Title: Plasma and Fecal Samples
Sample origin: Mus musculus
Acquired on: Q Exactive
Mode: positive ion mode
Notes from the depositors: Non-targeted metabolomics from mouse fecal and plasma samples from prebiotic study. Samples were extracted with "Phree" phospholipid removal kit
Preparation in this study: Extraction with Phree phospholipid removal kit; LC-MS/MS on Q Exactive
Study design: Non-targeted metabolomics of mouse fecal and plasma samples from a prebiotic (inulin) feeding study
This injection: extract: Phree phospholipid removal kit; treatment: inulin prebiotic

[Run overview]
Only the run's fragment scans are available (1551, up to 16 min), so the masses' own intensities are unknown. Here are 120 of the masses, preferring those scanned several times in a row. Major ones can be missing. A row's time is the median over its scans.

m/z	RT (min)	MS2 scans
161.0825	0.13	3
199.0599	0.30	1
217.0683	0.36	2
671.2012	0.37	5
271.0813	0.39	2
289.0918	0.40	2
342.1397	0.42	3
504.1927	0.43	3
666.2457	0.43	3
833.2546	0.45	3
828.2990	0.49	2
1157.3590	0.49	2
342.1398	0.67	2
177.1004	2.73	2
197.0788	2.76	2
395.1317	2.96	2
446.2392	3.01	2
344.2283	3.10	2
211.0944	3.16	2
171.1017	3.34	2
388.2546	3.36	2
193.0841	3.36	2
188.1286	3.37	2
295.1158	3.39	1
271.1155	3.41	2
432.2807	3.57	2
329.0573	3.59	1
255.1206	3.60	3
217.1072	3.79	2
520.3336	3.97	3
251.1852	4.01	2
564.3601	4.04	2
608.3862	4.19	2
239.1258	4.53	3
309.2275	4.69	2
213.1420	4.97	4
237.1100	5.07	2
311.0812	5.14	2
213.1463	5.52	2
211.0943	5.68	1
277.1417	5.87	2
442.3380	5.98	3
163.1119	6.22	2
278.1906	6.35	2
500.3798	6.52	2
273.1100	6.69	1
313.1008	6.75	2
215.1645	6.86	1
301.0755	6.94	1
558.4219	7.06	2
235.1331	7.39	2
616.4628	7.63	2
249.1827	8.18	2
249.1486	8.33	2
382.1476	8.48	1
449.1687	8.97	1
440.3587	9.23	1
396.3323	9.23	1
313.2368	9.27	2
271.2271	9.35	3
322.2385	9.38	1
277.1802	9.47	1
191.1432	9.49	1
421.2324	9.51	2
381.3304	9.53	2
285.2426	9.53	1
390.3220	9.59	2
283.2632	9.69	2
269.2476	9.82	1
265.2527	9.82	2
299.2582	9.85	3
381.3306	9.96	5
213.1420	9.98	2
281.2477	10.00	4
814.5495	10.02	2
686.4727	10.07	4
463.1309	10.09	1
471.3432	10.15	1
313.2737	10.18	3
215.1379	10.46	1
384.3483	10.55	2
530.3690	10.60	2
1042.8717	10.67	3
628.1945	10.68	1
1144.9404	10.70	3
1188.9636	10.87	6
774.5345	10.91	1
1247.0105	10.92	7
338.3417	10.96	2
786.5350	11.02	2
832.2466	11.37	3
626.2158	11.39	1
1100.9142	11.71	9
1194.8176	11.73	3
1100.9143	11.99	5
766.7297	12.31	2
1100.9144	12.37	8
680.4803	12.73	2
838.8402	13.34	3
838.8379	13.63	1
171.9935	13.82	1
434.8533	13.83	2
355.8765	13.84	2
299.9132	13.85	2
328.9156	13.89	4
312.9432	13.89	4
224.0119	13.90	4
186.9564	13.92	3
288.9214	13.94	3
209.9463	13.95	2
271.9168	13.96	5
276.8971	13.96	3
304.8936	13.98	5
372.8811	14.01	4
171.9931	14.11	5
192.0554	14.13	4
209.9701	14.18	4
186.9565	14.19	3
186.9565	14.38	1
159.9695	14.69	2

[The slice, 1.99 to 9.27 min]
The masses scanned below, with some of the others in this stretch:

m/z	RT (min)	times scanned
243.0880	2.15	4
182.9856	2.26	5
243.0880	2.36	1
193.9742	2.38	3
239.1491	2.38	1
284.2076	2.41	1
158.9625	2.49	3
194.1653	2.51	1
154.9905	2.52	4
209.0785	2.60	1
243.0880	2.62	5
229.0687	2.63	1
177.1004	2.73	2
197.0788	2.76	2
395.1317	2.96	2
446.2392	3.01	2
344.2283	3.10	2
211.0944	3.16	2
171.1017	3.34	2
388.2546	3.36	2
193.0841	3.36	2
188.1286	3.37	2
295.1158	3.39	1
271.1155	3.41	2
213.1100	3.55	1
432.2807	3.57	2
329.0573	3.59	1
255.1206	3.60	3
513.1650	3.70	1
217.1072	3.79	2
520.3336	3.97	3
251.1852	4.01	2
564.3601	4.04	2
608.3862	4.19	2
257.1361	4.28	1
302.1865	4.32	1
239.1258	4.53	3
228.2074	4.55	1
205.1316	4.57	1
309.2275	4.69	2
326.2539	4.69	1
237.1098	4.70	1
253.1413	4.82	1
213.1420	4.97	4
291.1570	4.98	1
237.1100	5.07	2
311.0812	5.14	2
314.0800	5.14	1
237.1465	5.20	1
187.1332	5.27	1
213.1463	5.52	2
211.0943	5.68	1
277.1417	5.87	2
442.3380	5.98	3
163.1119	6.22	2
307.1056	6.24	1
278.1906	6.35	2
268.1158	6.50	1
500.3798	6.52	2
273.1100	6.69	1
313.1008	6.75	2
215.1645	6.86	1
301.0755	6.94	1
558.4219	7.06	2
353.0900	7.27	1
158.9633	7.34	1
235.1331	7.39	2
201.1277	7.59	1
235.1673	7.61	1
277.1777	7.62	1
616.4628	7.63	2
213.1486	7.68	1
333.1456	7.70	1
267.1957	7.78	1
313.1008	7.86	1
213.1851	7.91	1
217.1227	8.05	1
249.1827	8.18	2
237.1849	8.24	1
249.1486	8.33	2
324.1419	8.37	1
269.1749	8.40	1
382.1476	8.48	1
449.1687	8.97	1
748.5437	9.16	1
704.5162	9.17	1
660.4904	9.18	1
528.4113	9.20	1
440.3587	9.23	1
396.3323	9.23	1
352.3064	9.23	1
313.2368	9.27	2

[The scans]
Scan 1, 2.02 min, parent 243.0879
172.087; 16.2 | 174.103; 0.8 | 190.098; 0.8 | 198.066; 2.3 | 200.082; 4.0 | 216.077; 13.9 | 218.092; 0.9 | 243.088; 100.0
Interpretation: [M+H]+, C12H10N4O2, Cc1cc2nc3[nH]c(=O)[nH]c(=O)c3nc2cc1C, lumichrome [level 2].
Peak formulas, by exact mass: 172.087: C10H10N3+ (C2HNO2 lost); 198.066: C11H8N3O+ (CH3NO lost); 200.082: C11H10N3O+ (HNCO lost); 216.077: C11H10N3O2+ (HCN lost); 243.088: C12H11N4O2+ (precursor)

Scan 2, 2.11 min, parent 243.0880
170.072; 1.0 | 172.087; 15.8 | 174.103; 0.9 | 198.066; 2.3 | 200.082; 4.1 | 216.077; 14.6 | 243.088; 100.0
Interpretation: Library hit: lumichrome; C12H10N4O2; [M+H]+; Cc1cc2nc3[nH]c(=O)[nH]c(=O)c3nc2cc1C. (Organoheterocyclic compounds / Pteridines and derivatives).
Peak formulas, by exact mass: 172.087: C10H10N3+ (C2HNO2 lost); 198.066: C11H8N3O+ (CH3NO lost); 200.082: C11H10N3O+ (HNCO lost); 216.077: C11H10N3O2+ (HCN lost); 243.088: C12H11N4O2+ (precursor)

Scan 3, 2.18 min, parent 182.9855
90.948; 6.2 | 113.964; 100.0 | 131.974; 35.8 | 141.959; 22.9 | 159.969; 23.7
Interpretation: Reads as inorganic or metal-containing ion.

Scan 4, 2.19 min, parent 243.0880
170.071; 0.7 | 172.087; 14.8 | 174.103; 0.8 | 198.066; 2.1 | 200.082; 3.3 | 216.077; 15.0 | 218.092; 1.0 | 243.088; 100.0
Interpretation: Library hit: lumichrome; C12H10N4O2; [M+H]+; Cc1cc2nc3[nH]c(=O)[nH]c(=O)c3nc2cc1C.
Peak formulas, by exact mass: 172.087: C10H10N3+ (C2HNO2 lost); 198.066: C11H8N3O+ (CH3NO lost); 200.082: C11H10N3O+ (HNCO lost); 216.077: C11H10N3O2+ (HCN lost); 243.088: C12H11N4O2+ (precursor)

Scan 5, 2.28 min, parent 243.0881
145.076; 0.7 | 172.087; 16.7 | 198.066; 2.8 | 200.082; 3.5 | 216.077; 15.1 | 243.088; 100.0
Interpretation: Level 2: lumichrome | C12H10N4O2 | [M+H]+ | Cc1cc2nc3[nH]c(=O)[nH]c(=O)c3nc2cc1C.
Peak formulas, by exact mass: 172.087: C10H10N3+ (C2HNO2 lost); 198.066: C11H8N3O+ (CH3NO lost); 200.082: C11H10N3O+ (HNCO lost); 216.077: C11H10N3O2+ (HCN lost); 243.088: C12H11N4O2+ (precursor)

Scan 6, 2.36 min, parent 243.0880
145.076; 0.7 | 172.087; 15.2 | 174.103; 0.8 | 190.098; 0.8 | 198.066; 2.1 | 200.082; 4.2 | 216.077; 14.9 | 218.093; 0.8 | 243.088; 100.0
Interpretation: Neutral formula C12H10N4O2 ([M+H]+); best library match lumichrome, SMILES Cc1cc2nc3[nH]c(=O)[nH]c(=O)c3nc2cc1C. Class: Pteridines and derivatives.
Peak formulas, by exact mass: 172.087: C10H10N3+ (C2HNO2 lost); 198.066: C11H8N3O+ (CH3NO lost); 200.082: C11H10N3O+ (HNCO lost); 216.077: C11H10N3O2+ (HCN lost); 243.088: C12H11N4O2+ (precursor)

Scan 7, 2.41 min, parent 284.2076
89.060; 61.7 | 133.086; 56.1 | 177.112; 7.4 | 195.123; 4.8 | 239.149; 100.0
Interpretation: Tentatively 3,6,9,12,15-Pentaoxaheptadecan-1-ol, CCOCCOCCOCCOCCOCCO (C12H26O6, [M+NH4]+). Likely class: Organooxygen compounds.
Peak formulas, by exact mass: 89.060: C4H9O2+; 133.086: C6H13O3+; 195.123: C8H19O5+ (C4H11NO lost); 239.149: C10H23O6+ (C2H7N lost)
Ranked candidates for C12H26O6 [M+NH4]+: 3,6,9,12,15-Pentaoxaheptadecan-1-ol, CCOCCOCCOCCOCCOCCO: 0.55; none of these: 0.45

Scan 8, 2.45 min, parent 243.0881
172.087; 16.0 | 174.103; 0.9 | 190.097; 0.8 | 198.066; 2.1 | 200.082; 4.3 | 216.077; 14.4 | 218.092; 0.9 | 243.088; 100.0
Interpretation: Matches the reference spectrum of lumichrome. Formula C12H10N4O2, ion [M+H]+, structure Cc1cc2nc3[nH]c(=O)[nH]c(=O)c3nc2cc1C. (Organoheterocyclic compounds > Pteridines and derivatives).
Peak formulas, by exact mass: 172.087: C10H10N3+ (C2HNO2 lost); 198.066: C11H8N3O+ (CH3NO lost); 200.082: C11H10N3O+ (HNCO lost); 216.077: C11H10N3O2+ (HCN lost); 243.088: C12H11N4O2+ (precursor)

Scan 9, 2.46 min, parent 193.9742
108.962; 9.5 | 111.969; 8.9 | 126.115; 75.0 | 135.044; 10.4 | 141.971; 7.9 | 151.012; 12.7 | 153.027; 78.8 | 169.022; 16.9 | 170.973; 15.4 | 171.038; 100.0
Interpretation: No confident match or formula.

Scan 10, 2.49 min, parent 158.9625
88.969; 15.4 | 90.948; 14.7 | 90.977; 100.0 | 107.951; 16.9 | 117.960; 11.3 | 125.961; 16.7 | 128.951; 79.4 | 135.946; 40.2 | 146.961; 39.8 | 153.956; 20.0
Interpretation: Reads as salt cluster ion.

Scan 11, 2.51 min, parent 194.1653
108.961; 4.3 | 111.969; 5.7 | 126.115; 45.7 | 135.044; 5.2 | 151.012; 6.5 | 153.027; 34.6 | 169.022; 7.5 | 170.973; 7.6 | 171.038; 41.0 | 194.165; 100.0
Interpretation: Tentative composition C11H20N3+. This spectrum alone may not be enough to confirm it.

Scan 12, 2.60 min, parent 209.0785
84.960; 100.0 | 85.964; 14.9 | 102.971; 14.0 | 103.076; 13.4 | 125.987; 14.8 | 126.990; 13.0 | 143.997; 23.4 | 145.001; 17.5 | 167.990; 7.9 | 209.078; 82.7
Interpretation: Tentative composition C9H14NaO4+. This spectrum alone may not be enough to confirm it. Some main peaks are unassigned, so the spectrum may be mixed.

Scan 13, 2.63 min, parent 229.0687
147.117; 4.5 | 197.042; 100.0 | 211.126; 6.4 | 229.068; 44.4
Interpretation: Tentative composition C8H14NaO6+. This spectrum alone may not be enough to confirm it.
Peak formulas, by exact mass: 197.042: C7H10NaO5+ (CH4O lost); 229.068: C8H14NaO6+ (precursor)

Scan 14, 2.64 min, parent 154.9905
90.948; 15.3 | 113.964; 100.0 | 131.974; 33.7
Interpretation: Reads as inorganic or metal-containing ion.

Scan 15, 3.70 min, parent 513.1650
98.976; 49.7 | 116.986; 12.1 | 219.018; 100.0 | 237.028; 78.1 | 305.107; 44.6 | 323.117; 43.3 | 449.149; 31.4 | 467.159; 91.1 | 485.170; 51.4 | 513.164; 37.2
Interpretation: Losses from the precursor: CO to 485.170, CH2O2 to 467.159, CH2O2 + H2O to 449.149.

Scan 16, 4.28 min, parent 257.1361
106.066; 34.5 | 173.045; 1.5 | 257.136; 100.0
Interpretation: Tentative composition C11H22NaO5+. Another ion of the same compound would help confirm this.

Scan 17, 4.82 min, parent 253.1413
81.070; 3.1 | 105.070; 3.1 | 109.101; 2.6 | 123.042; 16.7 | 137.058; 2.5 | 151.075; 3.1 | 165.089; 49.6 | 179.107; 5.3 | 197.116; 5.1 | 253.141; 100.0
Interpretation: Likely formula C12H22O4 ([M+Na]+, ion C12H22NaO4+).
Peak formulas, by exact mass: 81.070: C6H9+ (C6H13NaO4 lost); 105.070: C8H9+; 109.101: C8H13+ (C4H9NaO4 lost); 123.042: C5H8NaO2+ (C7H14O2 lost); 137.058: C6H10NaO2+ (C6H12O2 lost); 151.075: C9H11O2+; 165.089: C8H14NaO2+ (C4H8O2 lost); 179.107: C11H15O2+; 197.116: C11H17O3+; 253.141: C12H22NaO4+ (precursor)
Ranked candidates for C12H22O4 [M+Na]+: 3-butanoyloxyoctanoic acid, CCCCCC(CC(=O)O)OC(=O)CCC: 0.14; none of these: 0.86

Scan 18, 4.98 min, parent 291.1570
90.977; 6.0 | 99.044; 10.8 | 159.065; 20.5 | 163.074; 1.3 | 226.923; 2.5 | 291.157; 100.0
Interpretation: Low-mass fragments fit 159.065 C7H11O4+, 99.044 C5H7O2+.

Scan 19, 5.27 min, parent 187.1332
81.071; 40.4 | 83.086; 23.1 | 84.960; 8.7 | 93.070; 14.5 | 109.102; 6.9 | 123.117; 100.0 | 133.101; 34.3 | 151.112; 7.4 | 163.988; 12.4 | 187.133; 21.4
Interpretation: Likely formula C10H18O3 ([M+H]+, ion C10H19O3+).
Peak formulas, by exact mass: 81.071: C6H9+ (C4H10O3 lost); 83.086: C6H11+ (C4H8O3 lost); 93.070: C7H9+; 109.102: C8H13+ (C2H6O3 lost); 123.117: C9H15+ (CH2O2 + H2O lost); 133.101: C10H13+ (3 H2O lost); 151.112: C10H15O+ (2 H2O lost); 187.133: C10H19O3+ (precursor)

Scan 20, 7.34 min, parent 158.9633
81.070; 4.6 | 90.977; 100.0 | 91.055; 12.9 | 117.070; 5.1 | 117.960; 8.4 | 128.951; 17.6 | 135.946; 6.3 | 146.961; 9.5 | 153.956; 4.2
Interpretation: Reads as salt cluster ion.

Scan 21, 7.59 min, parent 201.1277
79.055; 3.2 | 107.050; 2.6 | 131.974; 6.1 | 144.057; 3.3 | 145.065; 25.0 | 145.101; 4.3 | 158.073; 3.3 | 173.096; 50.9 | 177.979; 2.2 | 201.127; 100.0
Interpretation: Composition C14H17O+; not identified further.
Peak formulas, by exact mass: 79.055: C6H7+ (C8H10O lost); 107.050: C7H7O+ (C7H10 lost); 145.065: C10H9O+ (C4H8 lost); 145.101: C11H13+ (C3H4O lost); 173.096: C12H13O+ (C2H4 lost); 201.127: C14H17O+ (precursor)
Ranked candidates for C14H18O2 [M+H-H2O]+: 3-(4-ethoxyphenyl)cyclohex-2-en-1-ol, CCOc1ccc(C2=CC(O)CCC2)cc1: 0.09; cyclopenten-1-yl-(4-ethoxyphenyl)methanol, CCOc1ccc(C(O)C2=CCCC2)cc1: 0.05; 6-(4-ethoxyphenyl)bicyclo[3.1.0]hexan-6-ol, CCOc1ccc(C2(O)C3CCCC32)cc1: 0.03; 1-(4-ethoxyphenyl)cyclohex-2-en-1-ol, CCOc1ccc(C2(O)C=CCCC2)cc1: 0.03; none of these: 0.80

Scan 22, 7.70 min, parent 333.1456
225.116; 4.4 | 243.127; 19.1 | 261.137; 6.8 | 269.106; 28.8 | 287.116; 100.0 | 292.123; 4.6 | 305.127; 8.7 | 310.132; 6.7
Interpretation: Tentative formulas, best first: C17H21N2O5+ 0.09.

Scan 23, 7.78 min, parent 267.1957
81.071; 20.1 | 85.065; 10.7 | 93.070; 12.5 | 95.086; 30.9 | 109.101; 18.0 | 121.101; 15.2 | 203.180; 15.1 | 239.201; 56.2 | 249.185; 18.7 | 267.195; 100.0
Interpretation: Composition C16H27O3+; not identified further.
Peak formulas, by exact mass: 81.071: C6H9+ (C10H18O3 lost); 85.065: C5H9O+ (C11H18O2 lost); 93.070: C7H9+ (C9H18O3 lost); 95.086: C7H11+ (C9H16O3 lost); 109.101: C8H13+ (C8H14O3 lost); 121.101: C9H13+ (C7H14O3 lost); 203.180: C15H23+ (CH2O2 + H2O lost); 239.201: C15H27O2+ (CO lost); 249.185: C16H25O2+ (H2O lost); 267.195: C16H27O3+ (precursor)

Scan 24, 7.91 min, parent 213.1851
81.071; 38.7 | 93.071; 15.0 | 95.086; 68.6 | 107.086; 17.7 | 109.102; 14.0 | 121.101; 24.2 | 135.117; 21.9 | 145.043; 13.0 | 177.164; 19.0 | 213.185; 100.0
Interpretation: Composition C13H25O2+; not identified further.
Peak formulas, by exact mass: 81.071: C6H9+ (C7H16O2 lost); 93.071: C7H9+; 95.086: C7H11+ (C6H14O2 lost); 107.086: C8H11+; 109.102: C8H13+ (C5H12O2 lost); 135.117: C10H15+; 177.164: C13H21+ (2 H2O lost); 213.185: C13H25O2+ (precursor)

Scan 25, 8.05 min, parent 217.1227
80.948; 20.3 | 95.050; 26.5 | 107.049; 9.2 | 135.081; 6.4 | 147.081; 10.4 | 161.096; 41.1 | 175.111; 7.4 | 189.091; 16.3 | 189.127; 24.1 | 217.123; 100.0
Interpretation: Composition C14H17O2+; not identified further.
Peak formulas, by exact mass: 95.050: C6H7O+ (C8H10O lost); 107.049: C7H7O+ (C7H10O lost); 135.081: C9H11O+ (C5H6O lost); 147.081: C10H11O+ (C4H6O lost); 161.096: C11H13O+ (C3H4O lost); 175.111: C12H15O+ (C2H2O lost); 189.091: C12H13O2+ (C2H4 lost); 189.127: C13H17O+ (CO lost); 217.123: C14H17O2+ (precursor)

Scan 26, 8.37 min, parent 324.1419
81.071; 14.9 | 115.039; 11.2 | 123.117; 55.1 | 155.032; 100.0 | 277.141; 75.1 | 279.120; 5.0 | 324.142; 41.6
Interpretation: Likely formula C14H23NO6 ([M+Na]+, ion C14H23NNaO6+). Likely class: Fatty Acyls.
Peak formulas, by exact mass: 81.071: C6H9+; 115.039: C5H7O3+; 123.117: C9H15+; 155.032: C5H8NaO4+ (C9H15NO2 lost); 279.120: C13H20NaO5+ (CH3NO lost); 324.142: C14H23NNaO6+ (precursor)

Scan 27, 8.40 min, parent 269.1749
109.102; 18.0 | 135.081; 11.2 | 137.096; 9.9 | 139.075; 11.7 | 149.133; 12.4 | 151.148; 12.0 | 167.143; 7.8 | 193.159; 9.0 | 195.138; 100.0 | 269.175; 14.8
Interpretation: Likely formula C15H24O4 ([M+H]+, ion C15H25O4+).
Peak formulas, by exact mass: 109.102: C8H13+ (C7H12O4 lost); 135.081: C9H11O+ (C6H14O3 lost); 137.096: C9H13O+ (C6H12O3 lost); 139.075: C8H11O2+ (C7H14O2 lost); 149.133: C11H17+ (C4H8O4 lost); 151.148: C11H19+ (C4H6O4 lost); 167.143: C11H19O+ (C4H6O3 lost); 193.159: C13H21O+ (C2H4O3 lost); 195.138: C12H19O2+ (C3H6O2 lost); 269.175: C15H25O4+ (precursor)

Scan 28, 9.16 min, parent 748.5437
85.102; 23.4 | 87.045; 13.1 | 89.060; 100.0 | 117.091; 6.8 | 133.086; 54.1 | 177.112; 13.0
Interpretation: Tentatively CCCCCCCCCCOCCOCCOCCOCCOCCOCCOCCOCCOCCOCCOCCOCCOCCO or a related isomer (C36H74O14, [M+NH4]+). Likely class: Organooxygen compounds.
Peak formulas, by exact mass: 85.102: C6H13+; 87.045: C4H7O2+; 89.060: C4H9O2+; 117.091: C6H13O2+; 133.086: C6H13O3+; 177.112: C8H17O4+

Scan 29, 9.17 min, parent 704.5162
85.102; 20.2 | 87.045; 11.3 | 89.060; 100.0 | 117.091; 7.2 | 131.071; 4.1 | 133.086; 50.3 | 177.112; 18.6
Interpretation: Tentatively CCCCCCCCCCOCCOCCOCCOCCOCCOCCOCCOCCOCCOCCOCCOCCO or a related isomer (C34H70O13, [M+NH4]+). Likely class: Organooxygen compounds.
Peak formulas, by exact mass: 85.102: C6H13+; 87.045: C4H7O2+; 89.060: C4H9O2+; 117.091: C6H13O2+; 131.071: C6H11O3+; 133.086: C6H13O3+; 177.112: C8H17O4+

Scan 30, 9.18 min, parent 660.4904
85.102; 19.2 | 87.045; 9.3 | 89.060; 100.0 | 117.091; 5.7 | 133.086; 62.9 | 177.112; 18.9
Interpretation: Tentatively CCCCCCCCCCOCCOCCOCCOCCOCCOCCOCCOCCOCCOCCOCCO or a related isomer (C32H66O12, [M+NH4]+).
Peak formulas, by exact mass: 85.102: C6H13+; 87.045: C4H7O2+; 89.060: C4H9O2+; 117.091: C6H13O2+; 133.086: C6H13O3+; 177.112: C8H17O4+

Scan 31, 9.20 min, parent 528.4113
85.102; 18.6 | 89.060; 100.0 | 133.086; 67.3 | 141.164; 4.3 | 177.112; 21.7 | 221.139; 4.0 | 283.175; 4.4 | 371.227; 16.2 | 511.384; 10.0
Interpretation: Tentatively CCCCCCCCCCOCCOCCOCCOCCOCCOCCOCCOCCO or a related isomer (C26H54O9, [M+NH4]+). Likely class: Organooxygen compounds.
Peak formulas, by exact mass: 85.102: C6H13+; 89.060: C4H9O2+; 133.086: C6H13O3+; 141.164: C10H21+; 177.112: C8H17O4+; 221.139: C10H21O5+; 283.175: C12H27O7+; 371.227: C16H35O9+ (C10H23N lost); 511.384: C26H55O9+ (NH3 lost)

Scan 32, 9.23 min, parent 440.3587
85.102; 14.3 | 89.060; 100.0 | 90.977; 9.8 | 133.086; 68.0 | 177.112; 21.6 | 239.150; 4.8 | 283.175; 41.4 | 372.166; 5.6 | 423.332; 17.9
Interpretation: Likely formula C22H46O7 ([M+NH4]+, ion C22H50NO7+). Likely class: Organooxygen compounds.
Peak formulas, by exact mass: 85.102: C6H13+; 89.060: C4H9O2+; 133.086: C6H13O3+; 177.112: C8H17O4+; 239.150: C10H23O6+; 283.175: C12H27O7+ (C10H23N lost); 423.332: C22H47O7+ (NH3 lost)
Ranked candidates for C22H46O7 [M+NH4]+: CCCCCCCCCCOCCOCCOCCOCCOCCOCCO: 0.45; CC(C)CCCCCCCOCCOCCOCCOCCOCCOCCO: 0.06; none of these: 0.49

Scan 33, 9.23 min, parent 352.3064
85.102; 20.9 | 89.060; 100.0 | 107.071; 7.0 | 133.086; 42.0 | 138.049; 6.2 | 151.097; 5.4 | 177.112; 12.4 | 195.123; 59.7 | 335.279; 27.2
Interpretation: Likely formula C18H38O5 ([M+NH4]+, ion C18H42NO5+). Likely class: Organooxygen compounds.
Peak formulas, by exact mass: 85.102: C6H13+; 107.071: C4H11O3+; 151.097: C6H15O4+; 195.123: C8H19O5+ (C10H23N lost); 335.279: C18H39O5+ (NH3 lost)
Ranked candidates for C18H38O5 [M+NH4]+: 2-[2-[2-(2-decoxyethoxy)ethoxy]ethoxy]ethanol, CCCCCCCCCCOCCOCCOCCOCCO: 0.37; 2-[2-[2-[2-(8-methylnonoxy)ethoxy]ethoxy]ethoxy]ethanol, CC(C)CCCCCCCOCCOCCOCCOCCO: 0.05; none of these: 0.58

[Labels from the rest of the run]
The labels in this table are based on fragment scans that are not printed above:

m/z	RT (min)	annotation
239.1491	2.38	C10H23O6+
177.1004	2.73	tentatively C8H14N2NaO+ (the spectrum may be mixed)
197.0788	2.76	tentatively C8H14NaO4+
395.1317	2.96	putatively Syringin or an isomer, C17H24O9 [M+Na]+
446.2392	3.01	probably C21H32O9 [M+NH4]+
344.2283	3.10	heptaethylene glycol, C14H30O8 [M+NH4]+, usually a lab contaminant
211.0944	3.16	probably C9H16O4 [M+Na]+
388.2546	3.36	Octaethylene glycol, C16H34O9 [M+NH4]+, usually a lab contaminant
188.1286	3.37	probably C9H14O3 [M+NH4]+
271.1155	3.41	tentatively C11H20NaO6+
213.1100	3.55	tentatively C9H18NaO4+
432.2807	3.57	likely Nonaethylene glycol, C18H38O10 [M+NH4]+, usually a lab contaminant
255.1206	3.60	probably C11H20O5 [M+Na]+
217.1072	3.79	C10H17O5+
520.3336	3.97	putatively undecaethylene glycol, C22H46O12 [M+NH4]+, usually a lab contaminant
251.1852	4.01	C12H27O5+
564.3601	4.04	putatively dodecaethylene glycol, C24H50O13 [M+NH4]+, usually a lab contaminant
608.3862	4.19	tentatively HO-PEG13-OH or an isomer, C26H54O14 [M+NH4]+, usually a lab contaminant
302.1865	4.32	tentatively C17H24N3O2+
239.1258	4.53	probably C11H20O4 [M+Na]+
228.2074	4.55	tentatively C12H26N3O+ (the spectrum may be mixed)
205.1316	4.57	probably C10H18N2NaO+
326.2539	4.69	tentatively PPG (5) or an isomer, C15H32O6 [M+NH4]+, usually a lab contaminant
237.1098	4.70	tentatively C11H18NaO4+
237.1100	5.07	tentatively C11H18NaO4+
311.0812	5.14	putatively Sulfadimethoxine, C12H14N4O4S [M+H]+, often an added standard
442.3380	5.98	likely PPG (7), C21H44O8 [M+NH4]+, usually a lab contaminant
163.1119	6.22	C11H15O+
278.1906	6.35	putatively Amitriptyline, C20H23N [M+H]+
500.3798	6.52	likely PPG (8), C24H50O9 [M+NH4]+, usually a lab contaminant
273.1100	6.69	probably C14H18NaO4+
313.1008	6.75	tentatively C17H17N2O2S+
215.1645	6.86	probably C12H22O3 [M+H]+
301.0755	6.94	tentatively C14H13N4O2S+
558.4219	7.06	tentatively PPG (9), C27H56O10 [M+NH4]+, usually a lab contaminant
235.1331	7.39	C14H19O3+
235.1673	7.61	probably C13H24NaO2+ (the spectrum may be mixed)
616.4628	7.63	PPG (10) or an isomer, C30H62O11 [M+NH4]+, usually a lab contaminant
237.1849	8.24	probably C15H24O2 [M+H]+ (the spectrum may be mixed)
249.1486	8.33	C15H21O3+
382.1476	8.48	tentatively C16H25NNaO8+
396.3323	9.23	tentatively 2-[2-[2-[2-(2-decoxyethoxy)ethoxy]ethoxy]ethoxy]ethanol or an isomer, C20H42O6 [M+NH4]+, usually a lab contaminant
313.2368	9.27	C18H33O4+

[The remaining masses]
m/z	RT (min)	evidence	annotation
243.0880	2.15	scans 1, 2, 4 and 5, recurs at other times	putatively lumichrome, C12H10N4O2 [M+H]+ (perhaps background, or a peak's tail)
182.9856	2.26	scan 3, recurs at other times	probably an inorganic or metal-containing ion (perhaps background, or a peak's tail)
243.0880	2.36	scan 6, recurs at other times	putatively lumichrome, C12H10N4O2 [M+H]+ (perhaps background, or a peak's tail)
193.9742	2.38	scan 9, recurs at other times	no label (perhaps background, or a peak's tail)
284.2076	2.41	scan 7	tentatively 3,6,9,12,15-Pentaoxaheptadecan-1-ol, C12H26O6 [M+NH4]+, usually a lab contaminant
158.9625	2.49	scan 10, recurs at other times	probably a salt cluster ion (perhaps background, or a peak's tail)
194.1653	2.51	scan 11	tentatively C11H20N3+
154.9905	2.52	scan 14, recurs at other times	probably an inorganic or metal-containing ion (perhaps background, or a peak's tail)
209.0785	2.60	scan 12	tentatively C9H14NaO4+ (the spectrum may be mixed)
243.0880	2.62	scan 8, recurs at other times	putatively lumichrome, C12H10N4O2 [M+H]+ (perhaps background, or a peak's tail)
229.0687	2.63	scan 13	tentatively C8H14NaO6+
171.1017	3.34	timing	probably [M+H]+ of the molecule that gives 188.1286 (C9H14O3)
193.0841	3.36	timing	probably [M+Na]+ of the molecule that gives 188.1286 (C9H14O3)
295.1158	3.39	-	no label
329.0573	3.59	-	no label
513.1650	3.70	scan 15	no label
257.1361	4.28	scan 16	tentatively C11H22NaO5+
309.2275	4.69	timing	probably [M+H]+ of the molecule that gives 326.2539 (tentatively PPG (5) or an isomer), usually a lab contaminant
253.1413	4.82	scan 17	probably C12H22O4 [M+Na]+
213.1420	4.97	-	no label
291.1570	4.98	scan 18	no label
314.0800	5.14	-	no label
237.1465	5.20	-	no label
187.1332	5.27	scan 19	probably C10H18O3 [M+H]+
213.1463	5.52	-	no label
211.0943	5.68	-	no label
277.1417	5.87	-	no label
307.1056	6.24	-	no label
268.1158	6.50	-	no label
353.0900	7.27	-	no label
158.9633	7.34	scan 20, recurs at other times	probably a salt cluster ion (perhaps background, or a peak's tail)
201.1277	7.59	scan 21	C14H17O+
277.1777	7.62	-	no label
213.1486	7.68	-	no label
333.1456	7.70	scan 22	no label
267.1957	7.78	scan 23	C16H27O3+
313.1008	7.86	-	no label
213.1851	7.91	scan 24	C13H25O2+
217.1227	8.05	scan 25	C14H17O2+
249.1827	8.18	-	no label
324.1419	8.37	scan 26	probably C14H23NO6 [M+Na]+
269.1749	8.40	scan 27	probably C15H24O4 [M+H]+
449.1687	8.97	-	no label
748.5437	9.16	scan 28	tentatively CCCCCCCCCCOCCOCCOCCOCCOCCOCCOCCOCCOCCOCCOCCOCCOCCO or an isomer, C36H74O14 [M+NH4]+, usually a lab contaminant
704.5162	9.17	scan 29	tentatively CCCCCCCCCCOCCOCCOCCOCCOCCOCCOCCOCCOCCOCCOCCOCCO or an isomer, C34H70O13 [M+NH4]+, usually a lab contaminant
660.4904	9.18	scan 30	tentatively CCCCCCCCCCOCCOCCOCCOCCOCCOCCOCCOCCOCCOCCOCCO or an isomer, C32H66O12 [M+NH4]+, usually a lab contaminant
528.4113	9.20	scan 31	tentatively CCCCCCCCCCOCCOCCOCCOCCOCCOCCOCCOCCO or an isomer, C26H54O9 [M+NH4]+, usually a lab contaminant
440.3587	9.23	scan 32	probably C22H46O7 [M+NH4]+, in a PEG-type series, so probably a contaminant
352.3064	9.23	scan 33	probably C18H38O5 [M+NH4]+, in a PEG-type series, so probably a contaminant

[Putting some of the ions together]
- At 3.37 min, 3 masses probably come from one molecule, C9H14O3: 188.1286 [M+NH4]+, 171.1017 [M+H]+ and 193.0841 [M+Na]+.
- At 4.69 min, 2 masses probably come from one molecule, tentatively PPG (5) or an isomer (C15H32O6), usually a lab contaminant: 326.2539 [M+NH4]+ and 309.2275 [M+H]+.